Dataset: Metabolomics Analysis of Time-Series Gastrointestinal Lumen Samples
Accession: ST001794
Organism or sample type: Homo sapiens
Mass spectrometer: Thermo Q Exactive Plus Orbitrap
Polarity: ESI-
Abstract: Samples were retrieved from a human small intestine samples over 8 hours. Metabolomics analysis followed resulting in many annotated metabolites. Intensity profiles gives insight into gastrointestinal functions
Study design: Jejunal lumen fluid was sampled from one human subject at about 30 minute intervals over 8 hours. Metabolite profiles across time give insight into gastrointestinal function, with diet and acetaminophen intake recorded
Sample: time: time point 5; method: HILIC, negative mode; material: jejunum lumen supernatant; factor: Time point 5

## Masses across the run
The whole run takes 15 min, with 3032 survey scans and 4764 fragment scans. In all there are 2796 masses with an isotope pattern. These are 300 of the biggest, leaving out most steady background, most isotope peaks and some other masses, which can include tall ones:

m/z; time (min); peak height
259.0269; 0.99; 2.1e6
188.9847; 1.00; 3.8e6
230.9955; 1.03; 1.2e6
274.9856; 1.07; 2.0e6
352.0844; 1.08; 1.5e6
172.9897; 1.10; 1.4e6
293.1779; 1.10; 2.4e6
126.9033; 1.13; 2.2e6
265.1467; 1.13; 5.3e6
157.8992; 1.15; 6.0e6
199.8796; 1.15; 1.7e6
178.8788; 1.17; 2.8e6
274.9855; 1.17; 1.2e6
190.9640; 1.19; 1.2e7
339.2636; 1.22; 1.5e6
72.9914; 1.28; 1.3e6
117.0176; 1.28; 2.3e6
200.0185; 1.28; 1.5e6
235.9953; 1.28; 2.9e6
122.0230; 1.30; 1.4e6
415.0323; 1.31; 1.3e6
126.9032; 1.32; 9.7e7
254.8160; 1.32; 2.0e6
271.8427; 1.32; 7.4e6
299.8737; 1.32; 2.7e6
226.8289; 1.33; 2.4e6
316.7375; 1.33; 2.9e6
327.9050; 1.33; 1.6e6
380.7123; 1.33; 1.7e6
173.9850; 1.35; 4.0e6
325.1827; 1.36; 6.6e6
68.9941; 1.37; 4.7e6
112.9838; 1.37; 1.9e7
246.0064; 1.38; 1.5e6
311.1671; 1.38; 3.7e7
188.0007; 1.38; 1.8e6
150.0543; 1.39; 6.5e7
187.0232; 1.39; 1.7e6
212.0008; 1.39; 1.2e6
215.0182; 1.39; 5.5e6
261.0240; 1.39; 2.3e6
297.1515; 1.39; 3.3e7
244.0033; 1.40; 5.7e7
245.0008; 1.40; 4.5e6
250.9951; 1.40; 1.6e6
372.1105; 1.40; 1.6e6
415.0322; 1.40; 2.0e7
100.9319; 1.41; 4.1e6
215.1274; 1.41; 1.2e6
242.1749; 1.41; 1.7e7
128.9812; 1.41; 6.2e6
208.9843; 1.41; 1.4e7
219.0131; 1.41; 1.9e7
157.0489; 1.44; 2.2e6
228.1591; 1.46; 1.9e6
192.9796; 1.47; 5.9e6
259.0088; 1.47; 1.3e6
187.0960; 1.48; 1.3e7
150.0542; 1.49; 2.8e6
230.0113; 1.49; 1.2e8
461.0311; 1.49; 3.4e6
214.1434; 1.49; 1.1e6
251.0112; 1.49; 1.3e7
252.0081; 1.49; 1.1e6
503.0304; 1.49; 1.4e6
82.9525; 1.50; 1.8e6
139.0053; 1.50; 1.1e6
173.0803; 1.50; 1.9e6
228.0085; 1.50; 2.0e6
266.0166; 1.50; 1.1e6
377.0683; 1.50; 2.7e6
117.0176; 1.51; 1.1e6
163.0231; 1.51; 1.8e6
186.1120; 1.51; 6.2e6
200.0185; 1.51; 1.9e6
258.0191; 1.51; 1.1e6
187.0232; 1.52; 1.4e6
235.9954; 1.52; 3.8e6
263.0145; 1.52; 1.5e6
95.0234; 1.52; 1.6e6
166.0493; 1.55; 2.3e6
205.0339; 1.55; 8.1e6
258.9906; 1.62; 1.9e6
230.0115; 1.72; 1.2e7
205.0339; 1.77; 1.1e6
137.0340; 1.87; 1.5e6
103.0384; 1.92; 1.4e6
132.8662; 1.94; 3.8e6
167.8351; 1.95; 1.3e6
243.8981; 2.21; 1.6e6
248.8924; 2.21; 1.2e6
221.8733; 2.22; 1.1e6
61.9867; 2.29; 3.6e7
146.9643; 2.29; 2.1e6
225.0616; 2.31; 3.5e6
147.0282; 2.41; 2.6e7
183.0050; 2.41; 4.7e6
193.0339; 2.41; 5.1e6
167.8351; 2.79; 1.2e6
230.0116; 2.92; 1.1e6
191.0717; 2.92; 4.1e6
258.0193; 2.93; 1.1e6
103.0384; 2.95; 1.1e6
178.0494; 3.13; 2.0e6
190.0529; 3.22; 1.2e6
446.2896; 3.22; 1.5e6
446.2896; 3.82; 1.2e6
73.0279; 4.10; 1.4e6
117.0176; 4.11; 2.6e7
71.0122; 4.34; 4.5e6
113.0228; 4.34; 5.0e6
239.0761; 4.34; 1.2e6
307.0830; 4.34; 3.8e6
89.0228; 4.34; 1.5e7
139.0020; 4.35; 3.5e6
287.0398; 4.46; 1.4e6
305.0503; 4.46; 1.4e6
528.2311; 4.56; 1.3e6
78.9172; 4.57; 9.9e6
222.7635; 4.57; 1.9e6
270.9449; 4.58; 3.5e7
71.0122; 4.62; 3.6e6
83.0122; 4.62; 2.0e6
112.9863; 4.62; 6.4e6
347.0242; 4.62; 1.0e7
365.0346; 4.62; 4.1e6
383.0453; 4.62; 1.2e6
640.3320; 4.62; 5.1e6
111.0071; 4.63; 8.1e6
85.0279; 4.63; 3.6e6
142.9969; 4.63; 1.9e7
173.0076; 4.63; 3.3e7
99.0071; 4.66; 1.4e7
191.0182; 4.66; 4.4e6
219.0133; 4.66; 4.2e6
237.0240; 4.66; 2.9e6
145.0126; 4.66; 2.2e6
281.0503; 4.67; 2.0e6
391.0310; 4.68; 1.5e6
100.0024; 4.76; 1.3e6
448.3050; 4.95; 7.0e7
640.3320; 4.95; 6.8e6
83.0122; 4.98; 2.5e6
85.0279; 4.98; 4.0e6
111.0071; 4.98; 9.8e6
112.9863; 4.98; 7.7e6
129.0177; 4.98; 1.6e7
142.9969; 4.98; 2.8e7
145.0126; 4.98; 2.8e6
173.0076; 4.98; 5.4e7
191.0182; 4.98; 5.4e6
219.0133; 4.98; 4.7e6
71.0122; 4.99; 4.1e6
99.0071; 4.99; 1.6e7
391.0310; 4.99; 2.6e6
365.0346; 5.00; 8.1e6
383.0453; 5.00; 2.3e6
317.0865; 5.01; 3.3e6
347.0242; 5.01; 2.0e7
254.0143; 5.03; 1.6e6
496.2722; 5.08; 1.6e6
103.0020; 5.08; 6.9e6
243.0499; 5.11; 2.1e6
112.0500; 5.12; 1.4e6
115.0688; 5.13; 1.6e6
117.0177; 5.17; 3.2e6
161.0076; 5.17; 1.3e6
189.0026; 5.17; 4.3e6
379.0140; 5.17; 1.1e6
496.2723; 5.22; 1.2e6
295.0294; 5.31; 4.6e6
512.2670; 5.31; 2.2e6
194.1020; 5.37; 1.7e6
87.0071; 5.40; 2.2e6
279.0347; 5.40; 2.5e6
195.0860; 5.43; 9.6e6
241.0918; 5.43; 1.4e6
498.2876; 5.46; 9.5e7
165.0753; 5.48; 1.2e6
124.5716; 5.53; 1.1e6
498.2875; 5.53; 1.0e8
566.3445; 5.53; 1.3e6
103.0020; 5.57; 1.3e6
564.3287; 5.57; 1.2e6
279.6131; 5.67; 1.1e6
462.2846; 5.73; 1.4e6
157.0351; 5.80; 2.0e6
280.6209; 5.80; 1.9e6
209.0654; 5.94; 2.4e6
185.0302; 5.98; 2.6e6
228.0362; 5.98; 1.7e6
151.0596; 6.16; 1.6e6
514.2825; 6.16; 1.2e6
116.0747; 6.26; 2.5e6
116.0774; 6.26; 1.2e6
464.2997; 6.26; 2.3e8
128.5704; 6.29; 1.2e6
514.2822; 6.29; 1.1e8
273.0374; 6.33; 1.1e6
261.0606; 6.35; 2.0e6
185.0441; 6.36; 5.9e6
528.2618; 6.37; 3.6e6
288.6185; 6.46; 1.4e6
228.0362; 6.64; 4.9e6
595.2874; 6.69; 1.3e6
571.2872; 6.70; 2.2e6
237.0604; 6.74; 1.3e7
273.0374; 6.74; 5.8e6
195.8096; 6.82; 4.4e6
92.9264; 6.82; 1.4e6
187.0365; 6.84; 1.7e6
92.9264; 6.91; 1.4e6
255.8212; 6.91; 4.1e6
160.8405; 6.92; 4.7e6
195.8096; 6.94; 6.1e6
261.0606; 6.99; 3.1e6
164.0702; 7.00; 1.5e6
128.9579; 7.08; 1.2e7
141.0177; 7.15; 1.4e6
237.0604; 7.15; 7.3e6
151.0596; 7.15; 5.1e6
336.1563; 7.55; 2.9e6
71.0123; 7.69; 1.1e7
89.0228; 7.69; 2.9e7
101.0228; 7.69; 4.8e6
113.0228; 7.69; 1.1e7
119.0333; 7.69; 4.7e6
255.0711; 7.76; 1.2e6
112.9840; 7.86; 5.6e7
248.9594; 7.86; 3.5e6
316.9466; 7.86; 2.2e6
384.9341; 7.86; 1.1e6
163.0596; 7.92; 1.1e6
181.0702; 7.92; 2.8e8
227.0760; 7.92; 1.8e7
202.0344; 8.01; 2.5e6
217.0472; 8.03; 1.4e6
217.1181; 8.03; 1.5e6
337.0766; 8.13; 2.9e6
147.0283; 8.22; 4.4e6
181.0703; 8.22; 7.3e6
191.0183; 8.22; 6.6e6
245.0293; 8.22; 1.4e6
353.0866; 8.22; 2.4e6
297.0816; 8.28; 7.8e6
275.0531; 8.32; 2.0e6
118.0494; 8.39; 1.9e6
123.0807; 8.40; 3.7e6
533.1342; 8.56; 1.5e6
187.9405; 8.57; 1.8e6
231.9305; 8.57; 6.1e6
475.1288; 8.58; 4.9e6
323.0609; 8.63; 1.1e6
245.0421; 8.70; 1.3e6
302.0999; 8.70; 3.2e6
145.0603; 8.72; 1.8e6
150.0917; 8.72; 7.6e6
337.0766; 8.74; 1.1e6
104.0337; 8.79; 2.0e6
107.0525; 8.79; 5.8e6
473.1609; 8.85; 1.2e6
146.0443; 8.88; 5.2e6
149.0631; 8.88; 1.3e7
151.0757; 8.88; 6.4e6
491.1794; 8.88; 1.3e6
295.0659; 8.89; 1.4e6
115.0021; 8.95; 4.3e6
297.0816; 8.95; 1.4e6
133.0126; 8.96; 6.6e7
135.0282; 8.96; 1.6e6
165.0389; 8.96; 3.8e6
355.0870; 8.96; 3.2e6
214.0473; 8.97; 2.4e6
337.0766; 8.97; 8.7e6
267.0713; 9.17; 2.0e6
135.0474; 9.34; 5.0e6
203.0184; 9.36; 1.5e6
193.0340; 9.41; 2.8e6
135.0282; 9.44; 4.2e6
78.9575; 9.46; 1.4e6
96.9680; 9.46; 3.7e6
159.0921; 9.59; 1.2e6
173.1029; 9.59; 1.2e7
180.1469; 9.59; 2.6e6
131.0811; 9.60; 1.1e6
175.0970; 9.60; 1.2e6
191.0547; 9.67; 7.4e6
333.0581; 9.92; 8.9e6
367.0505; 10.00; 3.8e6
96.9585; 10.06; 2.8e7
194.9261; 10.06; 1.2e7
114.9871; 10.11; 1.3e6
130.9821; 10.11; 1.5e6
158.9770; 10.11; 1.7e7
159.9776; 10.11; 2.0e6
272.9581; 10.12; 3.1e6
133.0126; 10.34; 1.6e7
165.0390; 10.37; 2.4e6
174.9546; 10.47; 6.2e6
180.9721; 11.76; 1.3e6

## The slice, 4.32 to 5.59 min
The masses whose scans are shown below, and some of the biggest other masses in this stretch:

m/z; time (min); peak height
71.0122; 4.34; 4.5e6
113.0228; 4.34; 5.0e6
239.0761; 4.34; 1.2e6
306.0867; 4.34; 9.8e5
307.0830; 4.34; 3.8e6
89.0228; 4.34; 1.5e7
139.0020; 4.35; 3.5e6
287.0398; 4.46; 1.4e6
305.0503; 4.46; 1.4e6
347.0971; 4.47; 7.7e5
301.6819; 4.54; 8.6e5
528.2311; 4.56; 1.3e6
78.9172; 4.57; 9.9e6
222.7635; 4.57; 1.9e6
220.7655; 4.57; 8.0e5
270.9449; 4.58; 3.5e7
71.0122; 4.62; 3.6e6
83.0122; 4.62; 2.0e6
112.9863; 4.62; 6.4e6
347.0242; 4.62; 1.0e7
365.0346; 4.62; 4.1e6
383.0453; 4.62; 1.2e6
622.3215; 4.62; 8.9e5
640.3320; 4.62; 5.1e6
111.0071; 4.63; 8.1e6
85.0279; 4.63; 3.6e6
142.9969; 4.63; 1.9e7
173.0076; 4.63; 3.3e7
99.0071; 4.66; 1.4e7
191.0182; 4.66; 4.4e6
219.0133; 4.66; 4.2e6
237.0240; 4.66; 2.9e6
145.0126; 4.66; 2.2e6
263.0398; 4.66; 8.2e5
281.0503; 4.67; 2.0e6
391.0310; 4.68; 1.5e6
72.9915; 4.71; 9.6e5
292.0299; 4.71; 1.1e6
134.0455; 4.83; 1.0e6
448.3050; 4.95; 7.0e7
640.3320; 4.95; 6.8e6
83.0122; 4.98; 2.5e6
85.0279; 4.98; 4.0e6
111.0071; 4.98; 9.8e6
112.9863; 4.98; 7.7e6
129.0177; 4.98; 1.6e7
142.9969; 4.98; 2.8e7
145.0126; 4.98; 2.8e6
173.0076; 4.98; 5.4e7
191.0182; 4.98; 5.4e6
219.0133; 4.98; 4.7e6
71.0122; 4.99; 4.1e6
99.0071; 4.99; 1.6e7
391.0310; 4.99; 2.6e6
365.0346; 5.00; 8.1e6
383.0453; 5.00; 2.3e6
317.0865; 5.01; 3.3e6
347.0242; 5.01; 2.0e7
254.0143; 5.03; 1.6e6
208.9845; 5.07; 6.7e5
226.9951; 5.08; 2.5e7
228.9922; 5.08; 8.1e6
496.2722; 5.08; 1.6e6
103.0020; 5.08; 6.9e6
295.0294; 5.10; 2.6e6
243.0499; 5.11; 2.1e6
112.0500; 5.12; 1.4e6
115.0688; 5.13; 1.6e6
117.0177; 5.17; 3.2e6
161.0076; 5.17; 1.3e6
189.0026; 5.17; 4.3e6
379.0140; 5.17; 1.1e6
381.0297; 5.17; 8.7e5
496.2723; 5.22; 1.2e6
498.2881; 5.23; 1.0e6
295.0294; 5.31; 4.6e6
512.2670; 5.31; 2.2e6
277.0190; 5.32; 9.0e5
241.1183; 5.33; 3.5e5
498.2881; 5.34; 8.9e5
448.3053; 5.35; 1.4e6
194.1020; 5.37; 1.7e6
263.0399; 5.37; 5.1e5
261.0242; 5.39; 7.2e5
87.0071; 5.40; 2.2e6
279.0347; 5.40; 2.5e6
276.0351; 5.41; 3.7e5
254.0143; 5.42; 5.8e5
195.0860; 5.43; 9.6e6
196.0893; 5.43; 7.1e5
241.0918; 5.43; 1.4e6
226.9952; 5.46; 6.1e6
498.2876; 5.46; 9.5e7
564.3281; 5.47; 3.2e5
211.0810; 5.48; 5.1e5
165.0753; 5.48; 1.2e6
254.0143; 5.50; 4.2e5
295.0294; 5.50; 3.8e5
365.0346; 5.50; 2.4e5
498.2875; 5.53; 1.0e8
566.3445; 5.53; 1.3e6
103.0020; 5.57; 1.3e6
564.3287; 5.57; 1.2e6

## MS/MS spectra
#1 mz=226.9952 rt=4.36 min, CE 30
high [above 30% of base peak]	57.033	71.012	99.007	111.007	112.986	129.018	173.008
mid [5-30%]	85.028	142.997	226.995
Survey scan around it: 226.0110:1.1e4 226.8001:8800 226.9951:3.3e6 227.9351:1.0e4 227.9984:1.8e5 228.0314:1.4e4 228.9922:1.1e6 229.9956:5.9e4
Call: Ion C6H8ClO7-, likely [M-H]- of C6H9ClO7; structure open. Confidence 0.81.
Possible structures (probability):
- 8% O=C1OC(C(O)CO)C2(O)OC12O as [M+Cl]-
- 7% 5-[(1S)-1,2-dihydroxyethyl]-4-hydroperoxyoxolane-2,3-dione, O=C1OC(C(O)CO)C(OO)C1=O as [M+Cl]-
- 6% 5-[(1S)-1,2-dihydroxyethyl]-3,3-dihydroxyoxolane-2,4-dione, O=C1OC(C(O)CO)C(=O)C1(O)O as [M+Cl]-
- 4% O=C(O)C(O)C(O)C(Cl)C(O)C(=O)O as [M-H]- (in silico)
- 75% other

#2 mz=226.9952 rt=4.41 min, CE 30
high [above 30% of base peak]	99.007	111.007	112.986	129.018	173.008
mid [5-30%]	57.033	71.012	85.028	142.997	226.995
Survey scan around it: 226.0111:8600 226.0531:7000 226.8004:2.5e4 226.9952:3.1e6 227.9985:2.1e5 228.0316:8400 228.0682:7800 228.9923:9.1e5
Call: Ion C6H8ClO7-, likely [M-H]- of C6H9ClO7; structure open. Confidence 0.81.
Possible structures (probability):
- 8% O=C1OC(C(O)CO)C2(O)OC12O as [M+Cl]-
- 7% 5-[(1S)-1,2-dihydroxyethyl]-4-hydroperoxyoxolane-2,3-dione, O=C1OC(C(O)CO)C(OO)C1=O as [M+Cl]-
- 6% 5-[(1S)-1,2-dihydroxyethyl]-3,3-dihydroxyoxolane-2,4-dione, O=C1OC(C(O)CO)C(=O)C1(O)O as [M+Cl]-
- 4% O=C(O)C(O)C(O)C(Cl)C(O)C(=O)O as [M-H]- (in silico)
- 75% other

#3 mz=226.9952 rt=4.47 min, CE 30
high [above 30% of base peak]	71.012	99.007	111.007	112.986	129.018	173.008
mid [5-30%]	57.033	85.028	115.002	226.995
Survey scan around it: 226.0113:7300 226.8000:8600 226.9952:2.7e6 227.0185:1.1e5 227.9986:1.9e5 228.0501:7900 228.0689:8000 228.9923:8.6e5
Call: Ion C6H8ClO7-, likely [M-H]- of C6H9ClO7; structure open. Confidence 0.81.
Possible structures (probability):
- 8% O=C1OC(C(O)CO)C2(O)OC12O as [M+Cl]-
- 7% 5-[(1S)-1,2-dihydroxyethyl]-4-hydroperoxyoxolane-2,3-dione, O=C1OC(C(O)CO)C(OO)C1=O as [M+Cl]-
- 6% 5-[(1S)-1,2-dihydroxyethyl]-3,3-dihydroxyoxolane-2,4-dione, O=C1OC(C(O)CO)C(=O)C1(O)O as [M+Cl]-
- 4% O=C(O)C(O)C(O)C(Cl)C(O)C(=O)O as [M-H]- (in silico)
- 75% other

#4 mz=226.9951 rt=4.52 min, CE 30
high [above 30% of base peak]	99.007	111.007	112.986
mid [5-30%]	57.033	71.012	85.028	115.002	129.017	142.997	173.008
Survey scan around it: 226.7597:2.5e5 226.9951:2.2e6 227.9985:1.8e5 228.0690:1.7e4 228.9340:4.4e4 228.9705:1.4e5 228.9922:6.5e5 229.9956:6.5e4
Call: Ion C6H8ClO7-, likely [M-H]- of C6H9ClO7; structure open. Confidence 0.81.
Possible structures (probability):
- 8% O=C1OC(C(O)CO)C2(O)OC12O as [M+Cl]-
- 7% 5-[(1S)-1,2-dihydroxyethyl]-4-hydroperoxyoxolane-2,3-dione, O=C1OC(C(O)CO)C(OO)C1=O as [M+Cl]-
- 6% 5-[(1S)-1,2-dihydroxyethyl]-3,3-dihydroxyoxolane-2,4-dione, O=C1OC(C(O)CO)C(=O)C1(O)O as [M+Cl]-
- 4% O=C(O)C(O)C(O)C(Cl)C(O)C(=O)O as [M-H]- (in silico)
- 75% other

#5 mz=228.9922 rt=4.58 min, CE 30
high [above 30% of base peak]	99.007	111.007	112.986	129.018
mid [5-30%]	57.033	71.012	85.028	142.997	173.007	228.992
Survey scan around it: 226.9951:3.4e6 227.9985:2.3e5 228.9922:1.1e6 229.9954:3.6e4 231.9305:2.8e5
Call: Ion formula probably C6H8ClO7-. What was isolated is the M+2 isotope of that ion. Confidence 0.71.

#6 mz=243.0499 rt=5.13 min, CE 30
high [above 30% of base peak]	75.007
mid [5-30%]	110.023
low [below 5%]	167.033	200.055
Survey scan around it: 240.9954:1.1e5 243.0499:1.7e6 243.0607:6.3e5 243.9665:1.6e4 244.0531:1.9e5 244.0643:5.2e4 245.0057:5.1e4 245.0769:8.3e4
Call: Small ions: 75.007 C2H3O3-. Tentative formulas, best first: C11H7N4O3-, score 0.33. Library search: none.

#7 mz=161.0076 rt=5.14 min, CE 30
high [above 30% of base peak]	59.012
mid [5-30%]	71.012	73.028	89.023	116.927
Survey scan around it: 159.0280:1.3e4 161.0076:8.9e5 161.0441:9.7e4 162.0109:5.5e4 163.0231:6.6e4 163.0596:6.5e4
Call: Ion formula C5H5O6-; adduct and structure open. Confidence 0.99.

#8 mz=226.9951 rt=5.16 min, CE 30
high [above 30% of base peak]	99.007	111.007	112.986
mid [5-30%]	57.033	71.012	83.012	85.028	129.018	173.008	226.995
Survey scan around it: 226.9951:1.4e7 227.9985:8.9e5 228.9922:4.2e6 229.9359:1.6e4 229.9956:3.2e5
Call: Fragments: 173.008 C6H5O6-, 129.018 C5H5O4-, 112.986 C4HO4-, 111.007 C5H3O3-, 99.007 C4H3O3-, 71.012 C3H3O2-. Ion C6H8ClO7-, likely [M-H]- of C6H9ClO7; structure open. Confidence 0.81.
Possible structures (probability):
- 8% O=C1OC(C(O)CO)C2(O)OC12O as [M+Cl]-
- 7% 5-[(1S)-1,2-dihydroxyethyl]-4-hydroperoxyoxolane-2,3-dione, O=C1OC(C(O)CO)C(OO)C1=O as [M+Cl]-
- 6% 5-[(1S)-1,2-dihydroxyethyl]-3,3-dihydroxyoxolane-2,4-dione, O=C1OC(C(O)CO)C(=O)C1(O)O as [M+Cl]-
- 4% O=C(O)C(O)C(O)C(Cl)C(O)C(=O)O as [M-H]- (in silico)
- 75% other

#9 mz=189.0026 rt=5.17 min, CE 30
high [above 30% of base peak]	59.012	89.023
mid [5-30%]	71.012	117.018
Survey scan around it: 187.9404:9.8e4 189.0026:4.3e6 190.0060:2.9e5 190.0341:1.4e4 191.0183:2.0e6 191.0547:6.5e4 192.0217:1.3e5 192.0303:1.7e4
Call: Ion formula C6H5O7-; adduct and structure open. Another ion of the same compound would help confirm this. Confidence 0.98.

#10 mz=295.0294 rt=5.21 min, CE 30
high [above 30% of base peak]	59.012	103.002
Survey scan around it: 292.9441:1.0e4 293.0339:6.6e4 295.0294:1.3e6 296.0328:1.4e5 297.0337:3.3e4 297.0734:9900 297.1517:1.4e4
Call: Ion C9H11O11-, likely [M-H]- of C9H12O11; structure open. A better scan would help confirm this. Confidence 0.76.

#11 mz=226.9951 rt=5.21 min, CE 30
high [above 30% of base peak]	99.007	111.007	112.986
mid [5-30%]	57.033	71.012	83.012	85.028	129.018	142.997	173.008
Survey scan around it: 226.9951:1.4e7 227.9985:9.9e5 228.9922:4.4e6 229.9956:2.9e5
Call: Fragments: 112.986 C4HO4-, 111.007 C5H3O3-, 99.007 C4H3O3-. Ion C6H8ClO7-, likely [M-H]- of C6H9ClO7; structure open. Confidence 0.81.
Possible structures (probability):
- 8% O=C1OC(C(O)CO)C2(O)OC12O as [M+Cl]-
- 7% 5-[(1S)-1,2-dihydroxyethyl]-4-hydroperoxyoxolane-2,3-dione, O=C1OC(C(O)CO)C(OO)C1=O as [M+Cl]-
- 6% 5-[(1S)-1,2-dihydroxyethyl]-3,3-dihydroxyoxolane-2,4-dione, O=C1OC(C(O)CO)C(=O)C1(O)O as [M+Cl]-
- 4% O=C(O)C(O)C(O)C(Cl)C(O)C(=O)O as [M-H]- (in silico)
- 75% other

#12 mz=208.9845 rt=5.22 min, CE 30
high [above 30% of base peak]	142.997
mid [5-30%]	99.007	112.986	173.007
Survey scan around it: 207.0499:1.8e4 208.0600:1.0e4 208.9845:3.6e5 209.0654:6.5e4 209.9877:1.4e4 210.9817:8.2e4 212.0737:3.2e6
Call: Neutral losses: HCl to 173.007. [M+Cl]- of C6H6O6, probably Dehydroascorbic acid, O=C1OC(C(O)CO)C(=O)C1=O. Confidence 0.80.
Possible structures for C6H6O6 [M+Cl]- (probability):
- 80% Dehydroascorbic acid, O=C1OC(C(O)CO)C(=O)C1=O
- 20% other

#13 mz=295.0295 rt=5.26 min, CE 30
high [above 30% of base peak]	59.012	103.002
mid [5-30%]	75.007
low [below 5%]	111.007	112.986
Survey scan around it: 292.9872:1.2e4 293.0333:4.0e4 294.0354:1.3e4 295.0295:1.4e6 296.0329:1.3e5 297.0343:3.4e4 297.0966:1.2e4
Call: Ion formula probably C9H11O11-. Another ion of the same compound would help confirm this. Confidence 0.72.

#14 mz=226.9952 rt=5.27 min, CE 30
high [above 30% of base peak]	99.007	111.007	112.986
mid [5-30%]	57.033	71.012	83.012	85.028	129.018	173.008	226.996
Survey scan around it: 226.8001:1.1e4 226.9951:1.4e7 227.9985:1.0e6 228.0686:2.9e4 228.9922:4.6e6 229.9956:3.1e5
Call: Ion C6H8ClO7-, likely [M-H]- of C6H9ClO7; structure open. Confidence 0.81.
Possible structures (probability):
- 8% O=C1OC(C(O)CO)C2(O)OC12O as [M+Cl]-
- 7% 5-[(1S)-1,2-dihydroxyethyl]-4-hydroperoxyoxolane-2,3-dione, O=C1OC(C(O)CO)C(OO)C1=O as [M+Cl]-
- 6% 5-[(1S)-1,2-dihydroxyethyl]-3,3-dihydroxyoxolane-2,4-dione, O=C1OC(C(O)CO)C(=O)C1(O)O as [M+Cl]-
- 4% O=C(O)C(O)C(O)C(Cl)C(O)C(=O)O as [M-H]- (in silico)
- 75% other

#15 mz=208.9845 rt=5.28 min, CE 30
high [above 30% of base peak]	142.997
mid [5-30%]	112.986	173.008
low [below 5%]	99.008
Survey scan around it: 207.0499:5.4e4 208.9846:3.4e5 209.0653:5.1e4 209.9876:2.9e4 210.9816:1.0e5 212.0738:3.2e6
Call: Neutral losses: HCl to 173.008. [M+Cl]- of C6H6O6, probably Dehydroascorbic acid, O=C1OC(C(O)CO)C(=O)C1=O. Confidence 0.80.
Possible structures for C6H6O6 [M+Cl]- (probability):
- 80% Dehydroascorbic acid, O=C1OC(C(O)CO)C(=O)C1=O
- 20% other

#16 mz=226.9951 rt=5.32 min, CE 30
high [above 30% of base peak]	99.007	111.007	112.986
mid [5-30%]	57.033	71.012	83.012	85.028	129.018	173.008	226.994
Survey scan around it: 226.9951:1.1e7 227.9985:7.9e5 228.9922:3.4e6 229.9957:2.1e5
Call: Ion C6H8ClO7-, likely [M-H]- of C6H9ClO7; structure open. Confidence 0.81.
Possible structures (probability):
- 8% O=C1OC(C(O)CO)C2(O)OC12O as [M+Cl]-
- 7% 5-[(1S)-1,2-dihydroxyethyl]-4-hydroperoxyoxolane-2,3-dione, O=C1OC(C(O)CO)C(OO)C1=O as [M+Cl]-
- 6% 5-[(1S)-1,2-dihydroxyethyl]-3,3-dihydroxyoxolane-2,4-dione, O=C1OC(C(O)CO)C(=O)C1(O)O as [M+Cl]-
- 4% O=C(O)C(O)C(O)C(Cl)C(O)C(=O)O as [M-H]- (in silico)
- 75% other

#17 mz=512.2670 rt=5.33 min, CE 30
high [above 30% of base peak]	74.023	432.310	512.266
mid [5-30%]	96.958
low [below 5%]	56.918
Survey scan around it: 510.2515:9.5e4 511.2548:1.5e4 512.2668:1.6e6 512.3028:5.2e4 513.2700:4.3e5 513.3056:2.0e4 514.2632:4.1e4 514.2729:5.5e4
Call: Peaks explained: 432.310 C26H42NO4-, 96.958 HO4S-, 74.023 C2H4NO2-. Best structure, with high confidence: Sulfoglycolithocholic acid, CC(CCC(=O)NCC(=O)O)C1CCC2C3CCC4CC(OS(=O)(=O)O)CCC4(C)C3CCC12C (C26H43NO7S, [M-H]-). Confidence 0.97. Likely class: Steroids and steroid derivatives.
Possible structures for C26H43NO7S [M-H]- (probability):
- 97% Sulfoglycolithocholic acid, CC(CCC(=O)NCC(=O)O)C1CCC2C3CCC4CC(OS(=O)(=O)O)CCC4(C)C3CCC12C
- 3% other

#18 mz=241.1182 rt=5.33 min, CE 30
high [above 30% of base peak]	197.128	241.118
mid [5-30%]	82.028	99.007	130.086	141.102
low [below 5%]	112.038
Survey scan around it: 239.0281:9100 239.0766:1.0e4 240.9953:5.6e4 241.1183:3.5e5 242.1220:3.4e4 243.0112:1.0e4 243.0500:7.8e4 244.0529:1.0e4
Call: Ion C11H17N2O4-, likely [M-H]- of C11H18N2O4; structure open. Confidence 0.99. Likely class: Carboxylic acids and derivatives.
Possible structures for C11H18N2O4 [M-H]- (probability):
- 41% Pyroglutamylleucine, CC(C)CC(NC(=O)C1CCC(=O)N1)C(=O)O
- 28% PyroglutamylIsoleucine, CCC(C)C(NC(=O)C1CCC(=O)N1)C(=O)O
- 5% 2-[(5-oxopyrrolidine-2-carbonyl)amino]hexanoic acid, CCCCC(NC(=O)C1CCC(=O)N1)C(=O)O
- 26% other

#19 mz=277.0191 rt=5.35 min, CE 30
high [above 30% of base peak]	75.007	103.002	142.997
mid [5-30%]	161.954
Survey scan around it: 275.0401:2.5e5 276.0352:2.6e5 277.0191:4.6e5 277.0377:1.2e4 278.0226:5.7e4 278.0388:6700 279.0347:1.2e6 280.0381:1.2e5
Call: Ion C9H9O10-, likely [M-H]- of C9H10O10; structure open. Confidence 0.71.

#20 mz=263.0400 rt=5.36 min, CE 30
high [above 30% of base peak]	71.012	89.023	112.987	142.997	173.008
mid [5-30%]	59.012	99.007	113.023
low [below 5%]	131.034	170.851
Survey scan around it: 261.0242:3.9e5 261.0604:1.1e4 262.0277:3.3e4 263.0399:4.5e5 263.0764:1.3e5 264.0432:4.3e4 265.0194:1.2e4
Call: Ion formula C9H11O9-; adduct and structure open. Confidence 0.96.
Possible structures for C9H12O9 [M-H]- (probability):
- 7% CC(O)C(=O)OC(O)(CO)C1OC(=O)C(O)=C1O
- 7% CC(O)C(=O)OC1(CO)OC(=O)C(CO)OC1=O
- 86% other

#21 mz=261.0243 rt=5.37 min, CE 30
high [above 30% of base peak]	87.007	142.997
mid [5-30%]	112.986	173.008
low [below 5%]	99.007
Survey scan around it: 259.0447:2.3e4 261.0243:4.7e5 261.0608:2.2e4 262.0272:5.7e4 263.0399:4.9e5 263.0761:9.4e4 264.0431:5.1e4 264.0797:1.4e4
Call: Ion formula C9H9O9-; adduct and structure open. Confidence 0.99.

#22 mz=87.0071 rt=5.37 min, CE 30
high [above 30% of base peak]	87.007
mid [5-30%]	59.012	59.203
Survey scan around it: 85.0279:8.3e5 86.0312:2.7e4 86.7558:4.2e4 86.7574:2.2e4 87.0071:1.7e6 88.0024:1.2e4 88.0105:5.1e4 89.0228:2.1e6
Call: Neutral losses: CO to 59.012. Ion formula C3H3O3-; adduct and structure open. Another ion of the same compound would help confirm this. Confidence 0.90.

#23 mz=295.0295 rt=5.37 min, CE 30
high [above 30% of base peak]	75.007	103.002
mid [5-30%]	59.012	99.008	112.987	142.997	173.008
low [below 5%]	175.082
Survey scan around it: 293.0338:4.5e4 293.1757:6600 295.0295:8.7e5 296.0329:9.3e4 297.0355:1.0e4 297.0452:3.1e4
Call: Ion C9H11O11-, likely [M-H]- of C9H12O11; structure open. Confidence 0.81.

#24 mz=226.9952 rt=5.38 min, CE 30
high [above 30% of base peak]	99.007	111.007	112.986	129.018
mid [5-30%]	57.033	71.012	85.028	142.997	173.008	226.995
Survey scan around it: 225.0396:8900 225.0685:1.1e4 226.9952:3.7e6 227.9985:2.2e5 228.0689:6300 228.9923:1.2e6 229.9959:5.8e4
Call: Peaks explained: 112.986 C4HO4-, 99.007 C4H3O3-. Ion C6H8ClO7-, likely [M-H]- of C6H9ClO7; structure open. Confidence 0.81.
Possible structures (probability):
- 8% O=C1OC(C(O)CO)C2(O)OC12O as [M+Cl]-
- 7% 5-[(1S)-1,2-dihydroxyethyl]-4-hydroperoxyoxolane-2,3-dione, O=C1OC(C(O)CO)C(OO)C1=O as [M+Cl]-
- 6% 5-[(1S)-1,2-dihydroxyethyl]-3,3-dihydroxyoxolane-2,4-dione, O=C1OC(C(O)CO)C(=O)C1(O)O as [M+Cl]-
- 4% O=C(O)C(O)C(O)C(Cl)C(O)C(=O)O as [M-H]- (in silico)
- 75% other

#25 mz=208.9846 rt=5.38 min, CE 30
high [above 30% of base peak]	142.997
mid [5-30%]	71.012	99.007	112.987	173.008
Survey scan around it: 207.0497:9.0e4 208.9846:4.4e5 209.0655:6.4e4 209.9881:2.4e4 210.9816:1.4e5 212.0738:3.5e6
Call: Neutral losses: HCl to 173.008. [M+Cl]- of C6H6O6, probably Dehydroascorbic acid, O=C1OC(C(O)CO)C(=O)C1=O. Confidence 0.80.
Possible structures for C6H6O6 [M+Cl]- (probability):
- 80% Dehydroascorbic acid, O=C1OC(C(O)CO)C(=O)C1=O
- 20% other

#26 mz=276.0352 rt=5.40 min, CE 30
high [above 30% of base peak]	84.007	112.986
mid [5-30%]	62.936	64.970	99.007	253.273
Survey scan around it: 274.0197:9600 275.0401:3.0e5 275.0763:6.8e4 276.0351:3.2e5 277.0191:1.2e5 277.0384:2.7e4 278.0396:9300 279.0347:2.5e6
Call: Small ions: 84.007 C3H2NO2-. Tentative formulas, best first: C10H14NO4S2-, score 0.21; C13H10NO4S-, score 0.18. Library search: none.

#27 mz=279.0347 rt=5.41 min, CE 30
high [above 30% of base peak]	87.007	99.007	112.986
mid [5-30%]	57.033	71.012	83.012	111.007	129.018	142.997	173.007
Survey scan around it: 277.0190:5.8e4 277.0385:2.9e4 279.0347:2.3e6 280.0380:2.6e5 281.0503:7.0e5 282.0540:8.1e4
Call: Ion formula C9H11O10-; adduct and structure open. Another ion of the same compound would help confirm this. Confidence 0.95.

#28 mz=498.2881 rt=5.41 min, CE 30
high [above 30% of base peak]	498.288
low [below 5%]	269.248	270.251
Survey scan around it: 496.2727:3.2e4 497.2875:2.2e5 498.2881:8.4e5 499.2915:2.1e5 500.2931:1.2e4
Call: Ion formula probably C26H44NO6S-. A better scan would help confirm this. Confidence 0.75.
Possible structures for C26H45NO6S [M-H]- (probability):
- 19% Taurodeoxycholic acid, CC(CCC(=O)NCCS(=O)(=O)O)C1CCC2C3CCC4CC(O)CCC4(C)C3CC(O)C12C
- 81% other

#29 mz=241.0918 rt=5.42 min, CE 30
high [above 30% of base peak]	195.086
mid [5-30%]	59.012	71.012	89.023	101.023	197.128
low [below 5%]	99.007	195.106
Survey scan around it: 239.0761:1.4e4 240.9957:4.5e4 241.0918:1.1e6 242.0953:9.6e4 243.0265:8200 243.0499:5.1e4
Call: Ion formula C8H17O8-; adduct and structure open. Confidence 1.00.

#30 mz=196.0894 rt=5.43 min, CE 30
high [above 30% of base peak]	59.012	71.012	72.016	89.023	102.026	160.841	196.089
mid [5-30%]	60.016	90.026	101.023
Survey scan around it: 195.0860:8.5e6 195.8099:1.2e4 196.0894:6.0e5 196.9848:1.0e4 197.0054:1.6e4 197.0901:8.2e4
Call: Ion formula C7H15O6-; adduct and structure open. What was isolated is the M+1 isotope of that ion.

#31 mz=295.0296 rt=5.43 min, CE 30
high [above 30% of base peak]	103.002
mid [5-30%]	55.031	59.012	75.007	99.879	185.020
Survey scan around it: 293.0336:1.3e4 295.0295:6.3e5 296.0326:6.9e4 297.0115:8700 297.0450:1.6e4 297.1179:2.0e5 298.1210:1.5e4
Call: Ion formula probably C9H11O11-. Another ion of the same compound would help confirm this. Confidence 0.69.

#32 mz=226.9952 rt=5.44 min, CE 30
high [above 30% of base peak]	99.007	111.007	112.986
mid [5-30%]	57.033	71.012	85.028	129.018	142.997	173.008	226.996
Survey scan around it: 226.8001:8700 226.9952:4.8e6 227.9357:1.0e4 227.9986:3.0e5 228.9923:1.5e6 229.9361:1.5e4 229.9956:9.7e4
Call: Ion C6H8ClO7-, likely [M-H]- of C6H9ClO7; structure open. Confidence 0.81.
Possible structures (probability):
- 8% O=C1OC(C(O)CO)C2(O)OC12O as [M+Cl]-
- 7% 5-[(1S)-1,2-dihydroxyethyl]-4-hydroperoxyoxolane-2,3-dione, O=C1OC(C(O)CO)C(OO)C1=O as [M+Cl]-
- 6% 5-[(1S)-1,2-dihydroxyethyl]-3,3-dihydroxyoxolane-2,4-dione, O=C1OC(C(O)CO)C(=O)C1(O)O as [M+Cl]-
- 4% O=C(O)C(O)C(O)C(Cl)C(O)C(=O)O as [M-H]- (in silico)
- 75% other

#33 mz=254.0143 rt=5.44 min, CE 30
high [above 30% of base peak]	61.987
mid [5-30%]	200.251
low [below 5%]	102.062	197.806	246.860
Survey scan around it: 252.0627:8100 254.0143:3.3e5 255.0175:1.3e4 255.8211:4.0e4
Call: Likely inorganic or metal-containing ion. Confidence 0.65.

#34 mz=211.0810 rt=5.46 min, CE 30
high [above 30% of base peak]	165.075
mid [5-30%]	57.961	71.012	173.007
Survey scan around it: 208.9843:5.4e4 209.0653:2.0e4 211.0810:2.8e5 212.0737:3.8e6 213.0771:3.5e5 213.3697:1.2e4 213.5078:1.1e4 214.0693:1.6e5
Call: Fragments: 165.075 C6H13O5-, 71.012 C3H3O2-. Ion formula C7H15O7-; adduct and structure open. Confidence 0.99.

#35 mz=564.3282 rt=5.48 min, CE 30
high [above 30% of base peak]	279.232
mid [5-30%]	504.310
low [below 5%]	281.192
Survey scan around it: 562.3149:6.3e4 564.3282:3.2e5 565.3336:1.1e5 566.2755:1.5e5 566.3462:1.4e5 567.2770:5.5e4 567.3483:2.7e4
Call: Tentatively the lipid LPC 18:2 (C26H50NO7P, [M+HCOO]-). Confidence 0.57.

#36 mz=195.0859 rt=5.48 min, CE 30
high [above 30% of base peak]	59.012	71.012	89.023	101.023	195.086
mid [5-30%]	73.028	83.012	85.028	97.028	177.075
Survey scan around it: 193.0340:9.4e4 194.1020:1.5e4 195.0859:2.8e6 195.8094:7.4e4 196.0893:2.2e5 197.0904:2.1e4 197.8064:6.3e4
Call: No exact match. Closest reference: Mannitol, OCC(O)C(O)C(O)C(O)CO ([M+HCOO]- 227.0772), shifted by -31.9898 (-O2). Ion C7H15O6-, neutral C6H14O4. Reads as two oxygens fewer.

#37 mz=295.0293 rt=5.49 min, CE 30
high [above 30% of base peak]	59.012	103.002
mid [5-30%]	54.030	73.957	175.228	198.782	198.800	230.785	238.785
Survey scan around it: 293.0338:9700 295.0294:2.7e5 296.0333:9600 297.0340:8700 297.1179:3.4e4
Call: Ion C9H11O11-, likely [M-H]- of C9H12O11; structure open. A better scan would help confirm this. Confidence 0.76.

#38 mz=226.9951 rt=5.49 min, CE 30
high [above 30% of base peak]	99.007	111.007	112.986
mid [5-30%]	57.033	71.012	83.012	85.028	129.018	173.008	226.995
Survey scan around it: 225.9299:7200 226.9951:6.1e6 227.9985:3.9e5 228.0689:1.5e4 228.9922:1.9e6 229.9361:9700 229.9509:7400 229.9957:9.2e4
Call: Ion C6H8ClO7-, likely [M-H]- of C6H9ClO7; structure open. Confidence 0.81.
Possible structures (probability):
- 8% O=C1OC(C(O)CO)C2(O)OC12O as [M+Cl]-
- 7% 5-[(1S)-1,2-dihydroxyethyl]-4-hydroperoxyoxolane-2,3-dione, O=C1OC(C(O)CO)C(OO)C1=O as [M+Cl]-
- 6% 5-[(1S)-1,2-dihydroxyethyl]-3,3-dihydroxyoxolane-2,4-dione, O=C1OC(C(O)CO)C(=O)C1(O)O as [M+Cl]-
- 4% O=C(O)C(O)C(O)C(Cl)C(O)C(=O)O as [M-H]- (in silico)
- 75% other

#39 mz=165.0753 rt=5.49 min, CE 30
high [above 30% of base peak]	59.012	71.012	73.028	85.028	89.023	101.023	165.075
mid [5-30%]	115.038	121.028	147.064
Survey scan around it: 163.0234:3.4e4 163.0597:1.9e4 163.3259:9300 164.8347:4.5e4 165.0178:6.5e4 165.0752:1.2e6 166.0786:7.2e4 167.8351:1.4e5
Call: Fragment formulas: 89.023 C3H5O3-, 71.012 C3H3O2-, 59.012 C2H3O2-. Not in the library, but it fragments like Mannitol (OCC(O)C(O)C(O)C(O)CO) offset by -15.9949 = -O. Likely C6H14O5, observed as [M-H]-. Likely change: one oxygen fewer (a deoxy form).

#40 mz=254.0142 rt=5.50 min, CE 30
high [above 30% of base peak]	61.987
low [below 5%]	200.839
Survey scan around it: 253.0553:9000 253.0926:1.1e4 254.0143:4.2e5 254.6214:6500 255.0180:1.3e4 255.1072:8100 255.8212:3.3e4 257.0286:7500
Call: Likely inorganic or metal-containing ion. Confidence 0.65.

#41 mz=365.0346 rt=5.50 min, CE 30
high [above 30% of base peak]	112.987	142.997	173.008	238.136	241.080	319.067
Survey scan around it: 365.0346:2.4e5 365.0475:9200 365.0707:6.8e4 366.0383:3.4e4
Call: Ion formula probably C12H13O13-. Another ion of the same compound would help confirm this. Confidence 0.86.

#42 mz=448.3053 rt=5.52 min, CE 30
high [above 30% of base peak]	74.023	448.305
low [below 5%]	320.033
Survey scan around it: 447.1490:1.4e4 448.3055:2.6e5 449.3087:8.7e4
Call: Ion formula C26H42NO5-; adduct and structure open. Confidence 0.97. Likely class: Steroids and steroid derivatives. A better scan would help confirm this.

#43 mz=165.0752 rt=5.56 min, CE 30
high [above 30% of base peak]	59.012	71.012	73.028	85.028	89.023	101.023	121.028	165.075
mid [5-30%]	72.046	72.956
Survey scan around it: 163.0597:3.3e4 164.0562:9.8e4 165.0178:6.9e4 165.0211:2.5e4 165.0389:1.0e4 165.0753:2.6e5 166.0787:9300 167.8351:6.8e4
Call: Assigned ions: 101.023 C4H5O3-, 71.012 C3H3O2-, 59.012 C2H3O2-. [M-H]- of C6H14O5, probably Fucitol, CC(O)C(O)C(O)C(O)CO. Confidence 0.72. Likely class: Organooxygen compounds.
Possible structures for C6H14O5 [M-H]- (probability):
- 72% Fucitol, CC(O)C(O)C(O)C(O)CO
- 28% other

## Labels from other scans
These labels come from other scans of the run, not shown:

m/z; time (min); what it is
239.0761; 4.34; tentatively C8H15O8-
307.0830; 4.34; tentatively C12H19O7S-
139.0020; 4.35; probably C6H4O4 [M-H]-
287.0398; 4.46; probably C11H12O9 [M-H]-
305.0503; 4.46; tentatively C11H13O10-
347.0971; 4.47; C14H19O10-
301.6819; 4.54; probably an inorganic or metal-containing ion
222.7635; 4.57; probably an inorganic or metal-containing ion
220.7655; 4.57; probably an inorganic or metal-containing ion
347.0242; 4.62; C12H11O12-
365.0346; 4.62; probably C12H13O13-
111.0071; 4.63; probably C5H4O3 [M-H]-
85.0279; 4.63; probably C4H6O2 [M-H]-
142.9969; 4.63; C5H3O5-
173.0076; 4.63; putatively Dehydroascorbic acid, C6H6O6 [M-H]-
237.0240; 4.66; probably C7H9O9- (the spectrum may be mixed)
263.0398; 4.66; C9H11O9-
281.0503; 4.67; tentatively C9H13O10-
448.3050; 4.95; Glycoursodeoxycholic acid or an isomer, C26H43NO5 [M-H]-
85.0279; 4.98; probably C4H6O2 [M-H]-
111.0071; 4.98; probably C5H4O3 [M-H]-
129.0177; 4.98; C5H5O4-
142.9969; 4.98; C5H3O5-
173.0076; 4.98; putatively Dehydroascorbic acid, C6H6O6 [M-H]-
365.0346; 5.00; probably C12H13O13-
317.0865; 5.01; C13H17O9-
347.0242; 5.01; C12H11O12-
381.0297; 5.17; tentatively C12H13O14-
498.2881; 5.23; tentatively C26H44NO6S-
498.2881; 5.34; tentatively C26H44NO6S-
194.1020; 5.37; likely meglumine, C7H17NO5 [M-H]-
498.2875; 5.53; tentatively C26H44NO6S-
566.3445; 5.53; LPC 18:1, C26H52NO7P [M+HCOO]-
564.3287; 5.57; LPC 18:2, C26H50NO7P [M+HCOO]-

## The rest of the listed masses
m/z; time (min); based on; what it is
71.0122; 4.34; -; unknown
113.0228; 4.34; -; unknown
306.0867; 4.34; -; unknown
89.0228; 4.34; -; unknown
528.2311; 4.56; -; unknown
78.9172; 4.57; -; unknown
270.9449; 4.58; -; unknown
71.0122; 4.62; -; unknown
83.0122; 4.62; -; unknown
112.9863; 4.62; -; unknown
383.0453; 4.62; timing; probably [2M-H]- of the molecule that gives 237.0240 (C6H8O7)
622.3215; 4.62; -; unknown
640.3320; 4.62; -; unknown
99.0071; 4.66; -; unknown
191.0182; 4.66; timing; probably [M-H]- of the molecule that gives 237.0240 (C6H8O7)
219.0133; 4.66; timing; probably [M+HCOO]- of the molecule that gives 173.0076 (putatively Dehydroascorbic acid)
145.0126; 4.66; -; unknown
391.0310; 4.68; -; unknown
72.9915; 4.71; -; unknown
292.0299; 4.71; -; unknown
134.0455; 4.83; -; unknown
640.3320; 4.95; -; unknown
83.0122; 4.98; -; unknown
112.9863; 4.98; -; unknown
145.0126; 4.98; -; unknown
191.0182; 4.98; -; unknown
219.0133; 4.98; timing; probably [M+HCOO]- of the molecule that gives 173.0076 (putatively Dehydroascorbic acid)
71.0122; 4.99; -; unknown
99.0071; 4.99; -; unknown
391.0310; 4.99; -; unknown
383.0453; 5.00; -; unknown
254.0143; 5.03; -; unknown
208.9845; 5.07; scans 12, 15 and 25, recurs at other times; likely Dehydroascorbic acid, C6H6O6 [M+Cl]- (perhaps background, or a peak's tail)
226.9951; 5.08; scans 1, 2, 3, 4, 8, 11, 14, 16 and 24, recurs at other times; probably C6H9ClO7 [M-H]- (perhaps background, or a peak's tail)
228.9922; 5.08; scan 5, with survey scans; probably an isotope peak of 226.9951
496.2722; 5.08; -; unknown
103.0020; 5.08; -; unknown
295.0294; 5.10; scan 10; probably C9H12O11 [M-H]-
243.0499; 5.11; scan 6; unknown
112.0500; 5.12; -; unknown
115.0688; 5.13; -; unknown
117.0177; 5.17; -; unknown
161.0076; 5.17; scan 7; C5H5O6-
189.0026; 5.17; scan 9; probably C6H5O7-
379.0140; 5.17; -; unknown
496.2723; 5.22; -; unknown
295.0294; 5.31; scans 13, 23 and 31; probably C9H12O11 [M-H]-
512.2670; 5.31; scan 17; Sulfoglycolithocholic acid, C26H43NO7S [M-H]-
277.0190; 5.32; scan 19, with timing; probably [M-H-H2O]- of the molecule that gives 295.0294 (C9H12O11)
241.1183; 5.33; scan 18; probably C11H18N2O4 [M-H]-
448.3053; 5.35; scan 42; probably C26H42NO5-
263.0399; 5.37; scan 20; C9H11O9-
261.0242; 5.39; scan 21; C9H9O9-
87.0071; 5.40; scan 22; probably C3H3O3-
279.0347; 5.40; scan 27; probably C9H11O10-
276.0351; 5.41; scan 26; unknown
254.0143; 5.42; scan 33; probably an inorganic or metal-containing ion
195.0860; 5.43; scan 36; probably C6H14O4 [M+HCOO]-
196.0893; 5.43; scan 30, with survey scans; probably an isotope peak of 195.0860
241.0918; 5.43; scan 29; C8H17O8-
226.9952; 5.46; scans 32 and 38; probably C6H9ClO7 [M-H]-
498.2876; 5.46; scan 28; tentatively C26H44NO6S-
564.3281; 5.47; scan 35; tentatively LPC 18:2, C26H50NO7P [M+HCOO]-
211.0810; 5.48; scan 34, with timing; probably [M+HCOO]- of the molecule that gives 165.0753 (likely Fucitol)
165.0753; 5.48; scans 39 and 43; likely Fucitol, C6H14O5 [M-H]-
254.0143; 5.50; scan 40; probably an inorganic or metal-containing ion
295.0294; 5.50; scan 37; probably C9H12O11 [M-H]-
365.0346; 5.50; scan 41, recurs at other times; tentatively C12H13O13- (perhaps background, or a peak's tail)
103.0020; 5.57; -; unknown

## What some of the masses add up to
- At 4.63 min, 2 masses probably come from one molecule, putatively Dehydroascorbic acid (C6H6O6): 173.0076 [M-H]- and 219.0133 [M+HCOO]-.
- At 4.66 min, 3 masses probably come from one molecule, C6H8O7: 237.0240 [M+HCOO]-, 191.0182 [M-H]- and 383.0453 [2M-H]-.
- At 4.98 min, 2 masses probably come from one molecule, putatively Dehydroascorbic acid (C6H6O6): 173.0076 [M-H]- and 219.0133 [M+HCOO]-.
- At 5.31 min, 2 masses probably come from one molecule, C9H12O11: 295.0294 [M-H]- and 277.0190 [M-H-H2O]-.
- At 5.48 min, 2 masses probably come from one molecule, likely Fucitol (C6H14O5): 165.0753 [M-H]- and 211.0810 [M+HCOO]-.